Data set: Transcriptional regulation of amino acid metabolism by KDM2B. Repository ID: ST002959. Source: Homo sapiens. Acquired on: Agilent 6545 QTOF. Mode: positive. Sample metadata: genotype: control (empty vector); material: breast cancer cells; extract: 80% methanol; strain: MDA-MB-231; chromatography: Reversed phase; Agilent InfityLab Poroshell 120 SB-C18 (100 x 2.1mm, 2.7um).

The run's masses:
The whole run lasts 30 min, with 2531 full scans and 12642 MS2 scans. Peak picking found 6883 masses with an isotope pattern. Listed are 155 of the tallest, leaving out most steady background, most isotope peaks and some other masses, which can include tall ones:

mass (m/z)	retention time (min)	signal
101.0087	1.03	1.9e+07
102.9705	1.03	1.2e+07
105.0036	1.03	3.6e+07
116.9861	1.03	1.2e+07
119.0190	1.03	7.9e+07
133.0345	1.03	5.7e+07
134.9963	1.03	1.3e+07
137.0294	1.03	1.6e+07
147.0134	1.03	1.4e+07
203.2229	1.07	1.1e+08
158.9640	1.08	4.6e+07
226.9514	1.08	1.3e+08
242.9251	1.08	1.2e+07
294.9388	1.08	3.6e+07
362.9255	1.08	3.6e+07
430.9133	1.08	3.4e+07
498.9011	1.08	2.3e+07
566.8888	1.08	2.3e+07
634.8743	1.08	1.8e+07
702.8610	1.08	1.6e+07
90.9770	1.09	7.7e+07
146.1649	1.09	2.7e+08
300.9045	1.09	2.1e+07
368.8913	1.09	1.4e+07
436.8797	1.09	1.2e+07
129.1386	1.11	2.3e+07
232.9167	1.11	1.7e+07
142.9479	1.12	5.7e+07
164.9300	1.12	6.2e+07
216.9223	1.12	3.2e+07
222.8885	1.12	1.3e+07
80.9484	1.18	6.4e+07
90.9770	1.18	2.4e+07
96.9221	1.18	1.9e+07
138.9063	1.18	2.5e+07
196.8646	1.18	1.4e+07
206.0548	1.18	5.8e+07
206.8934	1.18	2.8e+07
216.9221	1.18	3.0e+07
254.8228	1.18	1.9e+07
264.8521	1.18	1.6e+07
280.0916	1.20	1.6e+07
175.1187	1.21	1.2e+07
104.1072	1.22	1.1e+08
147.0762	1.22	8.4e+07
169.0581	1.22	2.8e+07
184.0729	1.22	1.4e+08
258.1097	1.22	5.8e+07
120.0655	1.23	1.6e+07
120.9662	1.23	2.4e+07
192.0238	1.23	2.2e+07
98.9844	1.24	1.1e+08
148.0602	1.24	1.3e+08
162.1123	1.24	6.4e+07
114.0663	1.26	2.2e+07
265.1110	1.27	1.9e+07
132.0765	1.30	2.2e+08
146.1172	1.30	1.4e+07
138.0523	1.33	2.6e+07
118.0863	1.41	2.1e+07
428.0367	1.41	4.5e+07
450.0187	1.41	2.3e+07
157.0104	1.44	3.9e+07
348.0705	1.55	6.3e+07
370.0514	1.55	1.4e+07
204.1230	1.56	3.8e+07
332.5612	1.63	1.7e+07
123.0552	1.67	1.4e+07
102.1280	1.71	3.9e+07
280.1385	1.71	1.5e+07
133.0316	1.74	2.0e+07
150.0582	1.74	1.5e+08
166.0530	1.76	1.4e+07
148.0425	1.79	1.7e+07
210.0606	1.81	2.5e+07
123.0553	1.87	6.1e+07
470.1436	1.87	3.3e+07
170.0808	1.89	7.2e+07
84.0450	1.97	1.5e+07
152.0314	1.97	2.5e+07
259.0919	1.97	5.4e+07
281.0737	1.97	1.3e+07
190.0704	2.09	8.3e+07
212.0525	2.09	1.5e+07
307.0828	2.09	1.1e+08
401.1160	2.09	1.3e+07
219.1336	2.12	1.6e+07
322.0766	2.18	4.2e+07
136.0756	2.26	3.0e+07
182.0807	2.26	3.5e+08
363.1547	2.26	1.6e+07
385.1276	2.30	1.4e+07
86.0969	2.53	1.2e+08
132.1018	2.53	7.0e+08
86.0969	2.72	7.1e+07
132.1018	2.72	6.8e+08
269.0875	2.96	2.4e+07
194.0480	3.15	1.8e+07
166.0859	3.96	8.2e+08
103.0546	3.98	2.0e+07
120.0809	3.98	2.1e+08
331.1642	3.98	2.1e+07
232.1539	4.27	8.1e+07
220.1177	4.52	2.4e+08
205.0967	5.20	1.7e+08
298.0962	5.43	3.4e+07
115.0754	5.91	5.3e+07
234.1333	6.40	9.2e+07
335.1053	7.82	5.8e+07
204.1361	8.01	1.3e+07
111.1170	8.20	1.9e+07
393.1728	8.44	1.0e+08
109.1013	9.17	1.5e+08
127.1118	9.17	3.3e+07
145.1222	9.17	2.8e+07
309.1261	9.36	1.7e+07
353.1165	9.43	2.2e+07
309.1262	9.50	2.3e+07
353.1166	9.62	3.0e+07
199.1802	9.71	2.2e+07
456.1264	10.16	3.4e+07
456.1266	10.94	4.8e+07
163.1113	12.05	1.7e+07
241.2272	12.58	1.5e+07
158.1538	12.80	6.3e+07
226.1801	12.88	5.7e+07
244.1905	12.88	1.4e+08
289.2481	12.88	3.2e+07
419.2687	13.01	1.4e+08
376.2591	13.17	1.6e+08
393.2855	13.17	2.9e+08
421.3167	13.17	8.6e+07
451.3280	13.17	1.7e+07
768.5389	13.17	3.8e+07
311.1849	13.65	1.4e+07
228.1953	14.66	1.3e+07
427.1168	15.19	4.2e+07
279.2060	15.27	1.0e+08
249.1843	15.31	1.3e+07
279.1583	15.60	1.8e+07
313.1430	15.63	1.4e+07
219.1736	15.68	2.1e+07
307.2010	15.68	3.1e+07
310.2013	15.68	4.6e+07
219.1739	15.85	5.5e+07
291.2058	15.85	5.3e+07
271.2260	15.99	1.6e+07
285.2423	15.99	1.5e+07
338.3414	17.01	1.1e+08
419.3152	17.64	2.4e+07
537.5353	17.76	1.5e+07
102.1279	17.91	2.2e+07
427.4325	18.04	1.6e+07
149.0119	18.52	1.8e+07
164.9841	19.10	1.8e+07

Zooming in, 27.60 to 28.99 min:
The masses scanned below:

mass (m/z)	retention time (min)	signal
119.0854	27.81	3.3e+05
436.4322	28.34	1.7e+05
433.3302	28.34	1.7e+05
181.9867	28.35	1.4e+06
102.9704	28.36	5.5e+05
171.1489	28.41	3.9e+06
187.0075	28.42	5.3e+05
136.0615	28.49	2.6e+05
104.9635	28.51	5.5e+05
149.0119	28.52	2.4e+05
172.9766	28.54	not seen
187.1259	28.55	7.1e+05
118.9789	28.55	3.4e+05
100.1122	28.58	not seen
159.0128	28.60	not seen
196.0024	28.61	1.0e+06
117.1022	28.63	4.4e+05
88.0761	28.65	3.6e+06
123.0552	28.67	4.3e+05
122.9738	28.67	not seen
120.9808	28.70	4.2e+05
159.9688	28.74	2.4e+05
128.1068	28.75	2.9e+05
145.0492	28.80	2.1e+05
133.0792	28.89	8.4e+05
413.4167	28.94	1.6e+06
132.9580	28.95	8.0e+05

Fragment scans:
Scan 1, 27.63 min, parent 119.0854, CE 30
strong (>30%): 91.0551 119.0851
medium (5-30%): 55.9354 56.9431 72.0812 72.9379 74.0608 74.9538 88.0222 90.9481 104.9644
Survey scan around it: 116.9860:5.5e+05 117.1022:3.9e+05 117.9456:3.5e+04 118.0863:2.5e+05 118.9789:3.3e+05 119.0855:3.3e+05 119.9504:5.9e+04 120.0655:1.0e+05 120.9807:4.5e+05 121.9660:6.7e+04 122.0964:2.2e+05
Composition C9H11+; not identified further. Possibly formed in the source. (p = 0.98).
Annotated peaks: 119.0851 = precursor; 91.0551 = C7H7+ (C2H4 lost)

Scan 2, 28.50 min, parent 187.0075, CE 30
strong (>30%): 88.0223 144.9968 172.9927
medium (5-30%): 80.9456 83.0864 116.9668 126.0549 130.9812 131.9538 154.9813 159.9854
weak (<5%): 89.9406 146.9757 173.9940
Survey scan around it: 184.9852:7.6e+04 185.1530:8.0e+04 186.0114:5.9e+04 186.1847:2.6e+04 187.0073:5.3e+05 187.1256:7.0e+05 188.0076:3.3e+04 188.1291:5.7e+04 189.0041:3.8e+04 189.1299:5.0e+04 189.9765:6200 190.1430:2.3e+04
Mass differences fit C2H2O to 144.9968. The spectrum may be mixed.

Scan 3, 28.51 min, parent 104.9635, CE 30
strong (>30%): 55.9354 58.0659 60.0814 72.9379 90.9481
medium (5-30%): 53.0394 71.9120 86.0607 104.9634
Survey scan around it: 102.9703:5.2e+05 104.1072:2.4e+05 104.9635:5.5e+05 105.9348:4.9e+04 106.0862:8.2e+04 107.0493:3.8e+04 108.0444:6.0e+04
Likely iron adduct ion: FeCH5O2+. (p = 0.97)

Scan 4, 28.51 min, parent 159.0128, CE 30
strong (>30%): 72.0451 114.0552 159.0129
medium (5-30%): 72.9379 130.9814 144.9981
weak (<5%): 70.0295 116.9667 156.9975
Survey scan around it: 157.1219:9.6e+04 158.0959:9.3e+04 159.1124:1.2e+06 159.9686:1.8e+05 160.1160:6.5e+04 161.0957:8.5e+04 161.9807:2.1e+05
Reads as inorganic or metal-containing ion. This scan alone may not settle the call. (p = 0.78)

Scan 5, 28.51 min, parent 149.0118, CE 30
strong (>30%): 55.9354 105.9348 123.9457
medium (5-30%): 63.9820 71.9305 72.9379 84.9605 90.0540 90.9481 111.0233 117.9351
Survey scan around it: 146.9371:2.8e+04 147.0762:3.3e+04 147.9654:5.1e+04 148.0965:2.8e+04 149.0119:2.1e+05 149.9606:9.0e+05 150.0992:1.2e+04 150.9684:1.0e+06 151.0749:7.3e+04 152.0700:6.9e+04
Reads as inorganic or metal-containing ion. (p = 0.80)

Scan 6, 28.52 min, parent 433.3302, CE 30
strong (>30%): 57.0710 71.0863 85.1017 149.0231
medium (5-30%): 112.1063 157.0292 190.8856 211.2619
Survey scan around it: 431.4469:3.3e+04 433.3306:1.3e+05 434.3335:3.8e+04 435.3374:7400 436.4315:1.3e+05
Tentative composition C27H45O4+. The call may need more than this one scan. (p = 0.76).
Annotated peaks: 149.0231 = C8H5O3+; 85.1017 = C6H13+; 71.0863 = C5H11+; 57.0710 = C4H9+

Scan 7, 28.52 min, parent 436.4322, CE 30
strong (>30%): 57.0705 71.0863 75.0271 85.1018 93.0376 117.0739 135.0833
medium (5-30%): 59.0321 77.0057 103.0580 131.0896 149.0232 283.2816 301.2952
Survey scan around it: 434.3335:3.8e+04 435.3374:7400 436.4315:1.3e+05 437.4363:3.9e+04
Low-mass fragments fit 85.1018 C6H13+, 71.0863 C5H11+, 57.0705 C4H9+.

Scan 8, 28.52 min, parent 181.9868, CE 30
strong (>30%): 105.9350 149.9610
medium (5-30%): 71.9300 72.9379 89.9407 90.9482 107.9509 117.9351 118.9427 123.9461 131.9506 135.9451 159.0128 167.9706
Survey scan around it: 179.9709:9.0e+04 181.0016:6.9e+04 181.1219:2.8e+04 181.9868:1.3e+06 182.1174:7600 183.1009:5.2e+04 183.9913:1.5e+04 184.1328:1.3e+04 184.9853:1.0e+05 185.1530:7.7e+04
Reads as inorganic or metal-containing ion. (p = 0.80)

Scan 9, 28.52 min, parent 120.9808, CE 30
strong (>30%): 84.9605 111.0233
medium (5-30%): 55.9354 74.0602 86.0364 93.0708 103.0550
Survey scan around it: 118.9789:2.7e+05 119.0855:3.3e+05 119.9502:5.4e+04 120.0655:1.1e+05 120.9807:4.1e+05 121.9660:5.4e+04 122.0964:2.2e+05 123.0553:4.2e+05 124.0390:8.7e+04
Reads as inorganic or metal-containing ion. This scan alone may not settle the call. (p = 0.78)

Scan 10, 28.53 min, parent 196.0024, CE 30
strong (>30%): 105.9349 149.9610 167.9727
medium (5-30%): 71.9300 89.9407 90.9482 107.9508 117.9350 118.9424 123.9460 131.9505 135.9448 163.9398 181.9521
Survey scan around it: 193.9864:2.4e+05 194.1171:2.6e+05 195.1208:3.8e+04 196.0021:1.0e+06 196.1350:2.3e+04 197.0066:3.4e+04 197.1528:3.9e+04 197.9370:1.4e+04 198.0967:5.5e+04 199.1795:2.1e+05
Reads as inorganic or metal-containing ion. (p = 0.80)

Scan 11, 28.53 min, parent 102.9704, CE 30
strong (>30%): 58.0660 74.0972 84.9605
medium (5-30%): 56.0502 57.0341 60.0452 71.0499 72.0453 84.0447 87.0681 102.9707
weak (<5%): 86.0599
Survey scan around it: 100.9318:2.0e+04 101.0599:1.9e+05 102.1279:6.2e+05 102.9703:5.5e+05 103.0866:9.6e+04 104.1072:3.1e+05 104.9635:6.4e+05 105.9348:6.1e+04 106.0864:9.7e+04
Mass differences fit H2O to 84.9605.

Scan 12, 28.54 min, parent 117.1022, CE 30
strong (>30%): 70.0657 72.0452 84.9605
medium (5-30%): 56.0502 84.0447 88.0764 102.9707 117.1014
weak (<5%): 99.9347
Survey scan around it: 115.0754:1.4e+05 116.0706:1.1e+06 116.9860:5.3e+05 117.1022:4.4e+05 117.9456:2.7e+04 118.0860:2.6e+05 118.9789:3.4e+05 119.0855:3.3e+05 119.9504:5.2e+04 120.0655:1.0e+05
Likely formula C5H12N2O ([M+H]+, ion C5H13N2O+). (p = 0.90) The spectrum may be mixed.
Annotated peaks: 117.1014 = precursor; 88.0764 = C4H10NO+ (CH3N lost); 72.0452 = C3H6NO+ (C2H7N lost); 70.0657 = C4H8N+ (CH5NO lost); 56.0502 = C3H6N+ (C2H7NO lost)
Chance of each structure for C5H12N2O [M+H]+: Tetramethylurea, CN(C)C(=O)N(C)C: 56%; none of these: 44%

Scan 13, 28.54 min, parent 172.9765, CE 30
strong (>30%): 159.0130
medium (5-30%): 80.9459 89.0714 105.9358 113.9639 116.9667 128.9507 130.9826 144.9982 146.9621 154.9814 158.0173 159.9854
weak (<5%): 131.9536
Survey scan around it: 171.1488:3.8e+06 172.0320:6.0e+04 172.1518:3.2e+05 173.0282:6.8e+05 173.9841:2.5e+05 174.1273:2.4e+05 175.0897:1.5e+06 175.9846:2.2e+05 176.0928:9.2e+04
Reads as inorganic or metal-containing ion. (p = 0.80)

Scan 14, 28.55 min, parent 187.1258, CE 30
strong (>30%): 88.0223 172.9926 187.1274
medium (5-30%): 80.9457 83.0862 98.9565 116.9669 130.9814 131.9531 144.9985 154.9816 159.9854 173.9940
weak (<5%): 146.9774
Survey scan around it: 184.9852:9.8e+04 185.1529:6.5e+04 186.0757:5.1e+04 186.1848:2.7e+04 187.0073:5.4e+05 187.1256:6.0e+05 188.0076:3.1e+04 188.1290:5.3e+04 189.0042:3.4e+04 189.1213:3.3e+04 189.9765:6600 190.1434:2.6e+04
Likely formula C9H18N2S ([M+H]+, ion C9H19N2S+). Much of the strong signal is not assigned to this ion.

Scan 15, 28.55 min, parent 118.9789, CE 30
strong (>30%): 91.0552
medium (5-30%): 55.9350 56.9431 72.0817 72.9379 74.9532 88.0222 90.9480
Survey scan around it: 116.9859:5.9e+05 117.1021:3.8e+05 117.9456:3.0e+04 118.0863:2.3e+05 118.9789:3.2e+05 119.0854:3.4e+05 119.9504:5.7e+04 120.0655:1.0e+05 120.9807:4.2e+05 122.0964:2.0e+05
Reads as inorganic or metal-containing ion. (p = 0.80) The spectrum may be mixed.

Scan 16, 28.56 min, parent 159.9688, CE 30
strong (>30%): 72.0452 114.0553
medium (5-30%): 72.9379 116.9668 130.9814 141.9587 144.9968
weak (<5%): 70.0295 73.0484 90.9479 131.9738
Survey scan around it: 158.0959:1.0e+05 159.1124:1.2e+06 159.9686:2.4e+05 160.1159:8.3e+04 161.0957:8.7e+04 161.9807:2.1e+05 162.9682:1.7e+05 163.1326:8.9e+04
Reads as inorganic or metal-containing ion. This scan alone may not settle the call. (p = 0.78)

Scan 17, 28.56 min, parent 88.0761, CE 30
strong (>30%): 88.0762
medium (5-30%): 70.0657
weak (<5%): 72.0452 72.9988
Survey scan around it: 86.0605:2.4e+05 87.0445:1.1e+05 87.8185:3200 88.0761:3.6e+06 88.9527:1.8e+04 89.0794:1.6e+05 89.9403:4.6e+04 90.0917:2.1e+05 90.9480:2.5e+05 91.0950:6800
Composition C4H10NO+; not identified further. (p = 0.92).
Annotated peaks: 88.0762 = precursor; 70.0657 = C4H8N+ (H2O lost)
Chance of each structure: Diethanolamine, OCCNCCO as [M+H-H2O]+: 28%; 1,2-dimethylaziridin-2-ol, CN1CC1(C)O as [M+H]+: 5%; 2-(1-Aziridinyl)ethanol, OCCN1CC1 as [M+H]+: 4%; none of these: 63%

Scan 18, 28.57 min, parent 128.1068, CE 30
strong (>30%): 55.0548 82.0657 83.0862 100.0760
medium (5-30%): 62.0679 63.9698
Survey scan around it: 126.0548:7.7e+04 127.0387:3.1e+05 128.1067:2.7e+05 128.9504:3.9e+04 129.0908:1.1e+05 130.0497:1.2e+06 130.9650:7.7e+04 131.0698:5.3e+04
Likely formula C7H13NO ([M+H]+, ion C7H14NO+). (p = 0.88).
Annotated peaks: 100.0760 = C5H10NO+ (C2H4 lost); 83.0862 = C6H11+ (CH3NO lost); 82.0657 = C5H8N+ (C2H6O lost); 55.0548 = C4H7+ (C3H7NO lost)
Chance of each structure for C7H13NO [M+H]+: N-Cyclohexylformamide, O=CNC1CCCCC1: 25%; Cyclohexanecarboxamide, NC(=O)C1CCCCC1: 4%; none of these: 71%

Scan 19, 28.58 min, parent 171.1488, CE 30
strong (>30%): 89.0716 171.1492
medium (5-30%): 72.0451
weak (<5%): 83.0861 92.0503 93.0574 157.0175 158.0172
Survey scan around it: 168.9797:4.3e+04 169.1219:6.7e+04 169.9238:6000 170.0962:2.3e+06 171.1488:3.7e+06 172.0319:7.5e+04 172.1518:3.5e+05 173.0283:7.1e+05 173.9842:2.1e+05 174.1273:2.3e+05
Tentatively 3-Cyclohexyl-1,1-dimethylurea, CN(C)C(=O)NC1CCCCC1 (C9H18N2O, [M+H]+). (p = 0.65).
Annotated peaks: 171.1492 = precursor; 92.0503 = C6H6N+; 89.0716 = C3H9N2O+ (C6H10 lost); 83.0861 = C6H11+ (C3H8N2O lost); 72.0451 = C3H6NO+ (C6H13N lost)
Chance of each structure for C9H18N2O [M+H]+: 3-Cyclohexyl-1,1-dimethylurea, CN(C)C(=O)NC1CCCCC1: 65%; none of these: 35%

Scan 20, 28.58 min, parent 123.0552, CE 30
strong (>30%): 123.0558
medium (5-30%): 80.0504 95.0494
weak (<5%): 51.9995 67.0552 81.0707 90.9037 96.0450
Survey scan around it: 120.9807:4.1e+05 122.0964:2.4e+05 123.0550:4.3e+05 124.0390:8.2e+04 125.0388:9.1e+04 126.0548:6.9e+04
Tentatively Nicotinamide, NC(=O)c1cccnc1 or a related isomer (C6H6N2O, [M+H]+). (p = 0.65). Class: Pyridines and derivatives.
Annotated peaks: 123.0558 = precursor; 96.0450 = C5H6NO+ (HCN lost); 80.0504 = C5H6N+ (HNCO lost); 67.0552 = C5H7+ (CN2O lost)
Chance of each structure for C6H6N2O [M+H]+: Nicotinamide, NC(=O)c1cccnc1: 40%; none of these: 60%

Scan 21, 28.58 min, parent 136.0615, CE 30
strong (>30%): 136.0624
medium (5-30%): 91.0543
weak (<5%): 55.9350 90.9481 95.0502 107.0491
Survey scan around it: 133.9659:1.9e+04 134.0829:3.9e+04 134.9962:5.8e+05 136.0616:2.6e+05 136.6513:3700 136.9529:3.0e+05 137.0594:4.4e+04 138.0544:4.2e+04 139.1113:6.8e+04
Tentative composition C5H6N5+. This scan alone may not settle the call.

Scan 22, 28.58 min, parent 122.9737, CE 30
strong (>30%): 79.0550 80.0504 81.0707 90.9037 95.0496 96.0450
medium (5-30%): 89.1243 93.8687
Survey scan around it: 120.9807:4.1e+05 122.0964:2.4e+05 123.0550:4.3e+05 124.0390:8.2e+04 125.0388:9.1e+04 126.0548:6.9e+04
Unknown.

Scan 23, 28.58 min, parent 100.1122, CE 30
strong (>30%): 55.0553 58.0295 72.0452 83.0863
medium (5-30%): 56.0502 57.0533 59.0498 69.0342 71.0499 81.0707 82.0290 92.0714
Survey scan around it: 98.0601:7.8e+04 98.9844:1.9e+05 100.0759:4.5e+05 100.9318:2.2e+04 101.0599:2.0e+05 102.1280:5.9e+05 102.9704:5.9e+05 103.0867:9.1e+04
Tentative composition C6H14N+. The call may need more than this one scan. (p = 0.74).
Annotated peaks: 83.0863 = C6H11+ (NH3 lost); 56.0502 = C3H6N+ (C3H8 lost); 55.0553 = C4H7+ (C2H7N lost)
Chance of each structure for C6H13N [M+H]+: Cyclohexylamine, NC1CCCCC1: 34%; none of these: 66%

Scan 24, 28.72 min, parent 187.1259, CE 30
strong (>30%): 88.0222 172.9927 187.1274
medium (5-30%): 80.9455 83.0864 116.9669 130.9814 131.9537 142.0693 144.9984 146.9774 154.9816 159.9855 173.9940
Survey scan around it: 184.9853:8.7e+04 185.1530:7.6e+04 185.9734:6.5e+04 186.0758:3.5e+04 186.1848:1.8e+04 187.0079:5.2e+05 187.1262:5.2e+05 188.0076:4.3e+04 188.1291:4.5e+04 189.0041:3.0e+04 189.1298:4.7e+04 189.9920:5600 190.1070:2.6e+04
Likely formula C9H18N2S ([M+H]+, ion C9H19N2S+). Much of the strong signal is not assigned to this ion.

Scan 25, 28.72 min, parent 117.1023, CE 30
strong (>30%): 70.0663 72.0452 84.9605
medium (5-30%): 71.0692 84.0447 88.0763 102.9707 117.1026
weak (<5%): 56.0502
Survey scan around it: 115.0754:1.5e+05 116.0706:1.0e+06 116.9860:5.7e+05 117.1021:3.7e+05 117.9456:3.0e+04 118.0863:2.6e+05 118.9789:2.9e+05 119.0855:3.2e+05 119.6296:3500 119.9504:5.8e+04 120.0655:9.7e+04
Likely formula C5H12N2O ([M+H]+, ion C5H13N2O+). (p = 0.90) The spectrum may be mixed.
Annotated peaks: 117.1026 = precursor; 88.0763 = C4H10NO+ (CH3N lost); 72.0452 = C3H6NO+ (C2H7N lost); 70.0663 = C4H8N+ (CH5NO lost); 56.0502 = C3H6N+ (C2H7NO lost)
Chance of each structure for C5H12N2O [M+H]+: Tetramethylurea, CN(C)C(=O)N(C)C: 56%; none of these: 44%

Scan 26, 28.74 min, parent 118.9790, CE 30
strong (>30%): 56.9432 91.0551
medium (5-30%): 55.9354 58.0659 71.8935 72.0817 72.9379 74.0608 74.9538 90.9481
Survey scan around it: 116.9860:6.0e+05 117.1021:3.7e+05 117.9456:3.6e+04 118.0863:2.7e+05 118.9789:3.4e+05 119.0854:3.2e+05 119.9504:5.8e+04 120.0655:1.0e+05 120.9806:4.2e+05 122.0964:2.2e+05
Reads as inorganic or metal-containing ion. (p = 0.80)

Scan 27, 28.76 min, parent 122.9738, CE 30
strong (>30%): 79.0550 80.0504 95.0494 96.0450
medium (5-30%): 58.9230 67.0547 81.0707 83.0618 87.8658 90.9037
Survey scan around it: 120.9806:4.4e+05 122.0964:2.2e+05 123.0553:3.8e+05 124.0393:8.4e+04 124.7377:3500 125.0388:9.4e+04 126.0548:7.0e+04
Not annotated.

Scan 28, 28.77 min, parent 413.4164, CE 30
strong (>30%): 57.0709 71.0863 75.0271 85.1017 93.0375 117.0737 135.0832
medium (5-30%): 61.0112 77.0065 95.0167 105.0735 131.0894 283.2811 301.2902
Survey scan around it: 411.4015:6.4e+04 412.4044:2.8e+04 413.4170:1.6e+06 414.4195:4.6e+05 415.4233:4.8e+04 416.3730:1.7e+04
Low-mass fragments fit 85.1017 C6H13+, 71.0863 C5H11+.

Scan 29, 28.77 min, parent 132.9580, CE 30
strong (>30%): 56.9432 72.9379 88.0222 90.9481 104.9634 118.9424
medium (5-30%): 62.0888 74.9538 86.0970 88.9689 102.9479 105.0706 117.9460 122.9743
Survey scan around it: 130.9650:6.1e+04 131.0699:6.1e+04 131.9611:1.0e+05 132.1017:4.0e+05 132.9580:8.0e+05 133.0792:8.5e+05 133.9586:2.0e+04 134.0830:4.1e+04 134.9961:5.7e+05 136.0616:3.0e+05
Reads as inorganic or metal-containing ion. (p = 0.80) The spectrum may be mixed.

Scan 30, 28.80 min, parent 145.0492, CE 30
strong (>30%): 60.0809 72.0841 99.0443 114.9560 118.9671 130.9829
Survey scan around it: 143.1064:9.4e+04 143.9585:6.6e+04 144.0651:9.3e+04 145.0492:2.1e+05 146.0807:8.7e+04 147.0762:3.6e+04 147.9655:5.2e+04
Composition C6H9O4+; not identified further. Possibly formed in the source. Much of the strong signal is not assigned to this ion.

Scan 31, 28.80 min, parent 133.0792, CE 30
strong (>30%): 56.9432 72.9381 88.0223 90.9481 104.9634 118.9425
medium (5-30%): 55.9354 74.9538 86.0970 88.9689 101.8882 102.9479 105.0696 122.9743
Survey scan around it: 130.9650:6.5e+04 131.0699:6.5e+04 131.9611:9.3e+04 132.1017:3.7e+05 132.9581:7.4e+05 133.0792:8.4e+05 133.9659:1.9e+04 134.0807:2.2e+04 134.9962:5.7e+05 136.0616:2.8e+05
Tentative composition C5H13N2S+. Much of the strong signal is not assigned to this ion.

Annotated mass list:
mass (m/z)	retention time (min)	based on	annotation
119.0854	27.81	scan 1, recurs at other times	probably C9H11+ (perhaps background, or a peak's tail)
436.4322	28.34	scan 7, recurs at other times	unknown (perhaps background, or a peak's tail)
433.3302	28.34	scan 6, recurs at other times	tentatively C27H45O4+ (perhaps background, or a peak's tail)
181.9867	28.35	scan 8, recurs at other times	probably an inorganic or metal-containing ion (perhaps background, or a peak's tail)
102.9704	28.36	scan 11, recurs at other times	unknown (perhaps background, or a peak's tail)
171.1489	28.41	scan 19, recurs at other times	tentatively 3-Cyclohexyl-1,1-dimethylurea, C9H18N2O [M+H]+ (perhaps background, or a peak's tail)
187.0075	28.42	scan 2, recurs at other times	unknown (perhaps background, or a peak's tail)
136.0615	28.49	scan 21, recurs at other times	tentatively C5H6N5+ (perhaps background, or a peak's tail)
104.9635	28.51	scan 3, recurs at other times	probably an iron adduct ion (perhaps background, or a peak's tail)
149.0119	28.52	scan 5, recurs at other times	probably an inorganic or metal-containing ion (perhaps background, or a peak's tail)
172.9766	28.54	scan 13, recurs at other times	probably an inorganic or metal-containing ion (not in the survey scan, so doubtful) (perhaps background, or a peak's tail)
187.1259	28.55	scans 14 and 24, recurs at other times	probably C9H18N2S [M+H]+ (the spectrum may be mixed) (perhaps background, or a peak's tail)
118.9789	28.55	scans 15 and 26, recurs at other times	probably an inorganic or metal-containing ion (perhaps background, or a peak's tail)
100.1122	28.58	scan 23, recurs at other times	tentatively C6H14N+ (not in the survey scan, so doubtful) (perhaps background, or a peak's tail)
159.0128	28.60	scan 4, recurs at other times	probably an inorganic or metal-containing ion (not in the survey scan, so doubtful) (perhaps background, or a peak's tail)
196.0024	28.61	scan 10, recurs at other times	probably an inorganic or metal-containing ion (perhaps background, or a peak's tail)
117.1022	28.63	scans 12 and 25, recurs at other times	probably C5H12N2O [M+H]+ (the spectrum may be mixed) (perhaps background, or a peak's tail)
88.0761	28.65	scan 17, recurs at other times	C4H10NO+ (perhaps background, or a peak's tail)
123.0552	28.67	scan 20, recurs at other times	tentatively Nicotinamide or an isomer, C6H6N2O [M+H]+ (perhaps background, or a peak's tail)
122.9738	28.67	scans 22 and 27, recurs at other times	unknown (perhaps background, or a peak's tail)
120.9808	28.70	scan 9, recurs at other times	probably an inorganic or metal-containing ion (perhaps background, or a peak's tail)
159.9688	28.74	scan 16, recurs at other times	probably an inorganic or metal-containing ion (perhaps background, or a peak's tail)
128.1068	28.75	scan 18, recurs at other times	probably C7H13NO [M+H]+ (perhaps background, or a peak's tail)
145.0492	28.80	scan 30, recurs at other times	probably C6H9O4+ (the spectrum may be mixed) (perhaps background, or a peak's tail)
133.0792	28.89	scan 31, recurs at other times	tentatively C5H13N2S+ (the spectrum may be mixed) (perhaps background, or a peak's tail)
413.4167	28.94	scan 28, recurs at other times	unknown (perhaps background, or a peak's tail)
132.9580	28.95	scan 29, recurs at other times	probably an inorganic or metal-containing ion (perhaps background, or a peak's tail)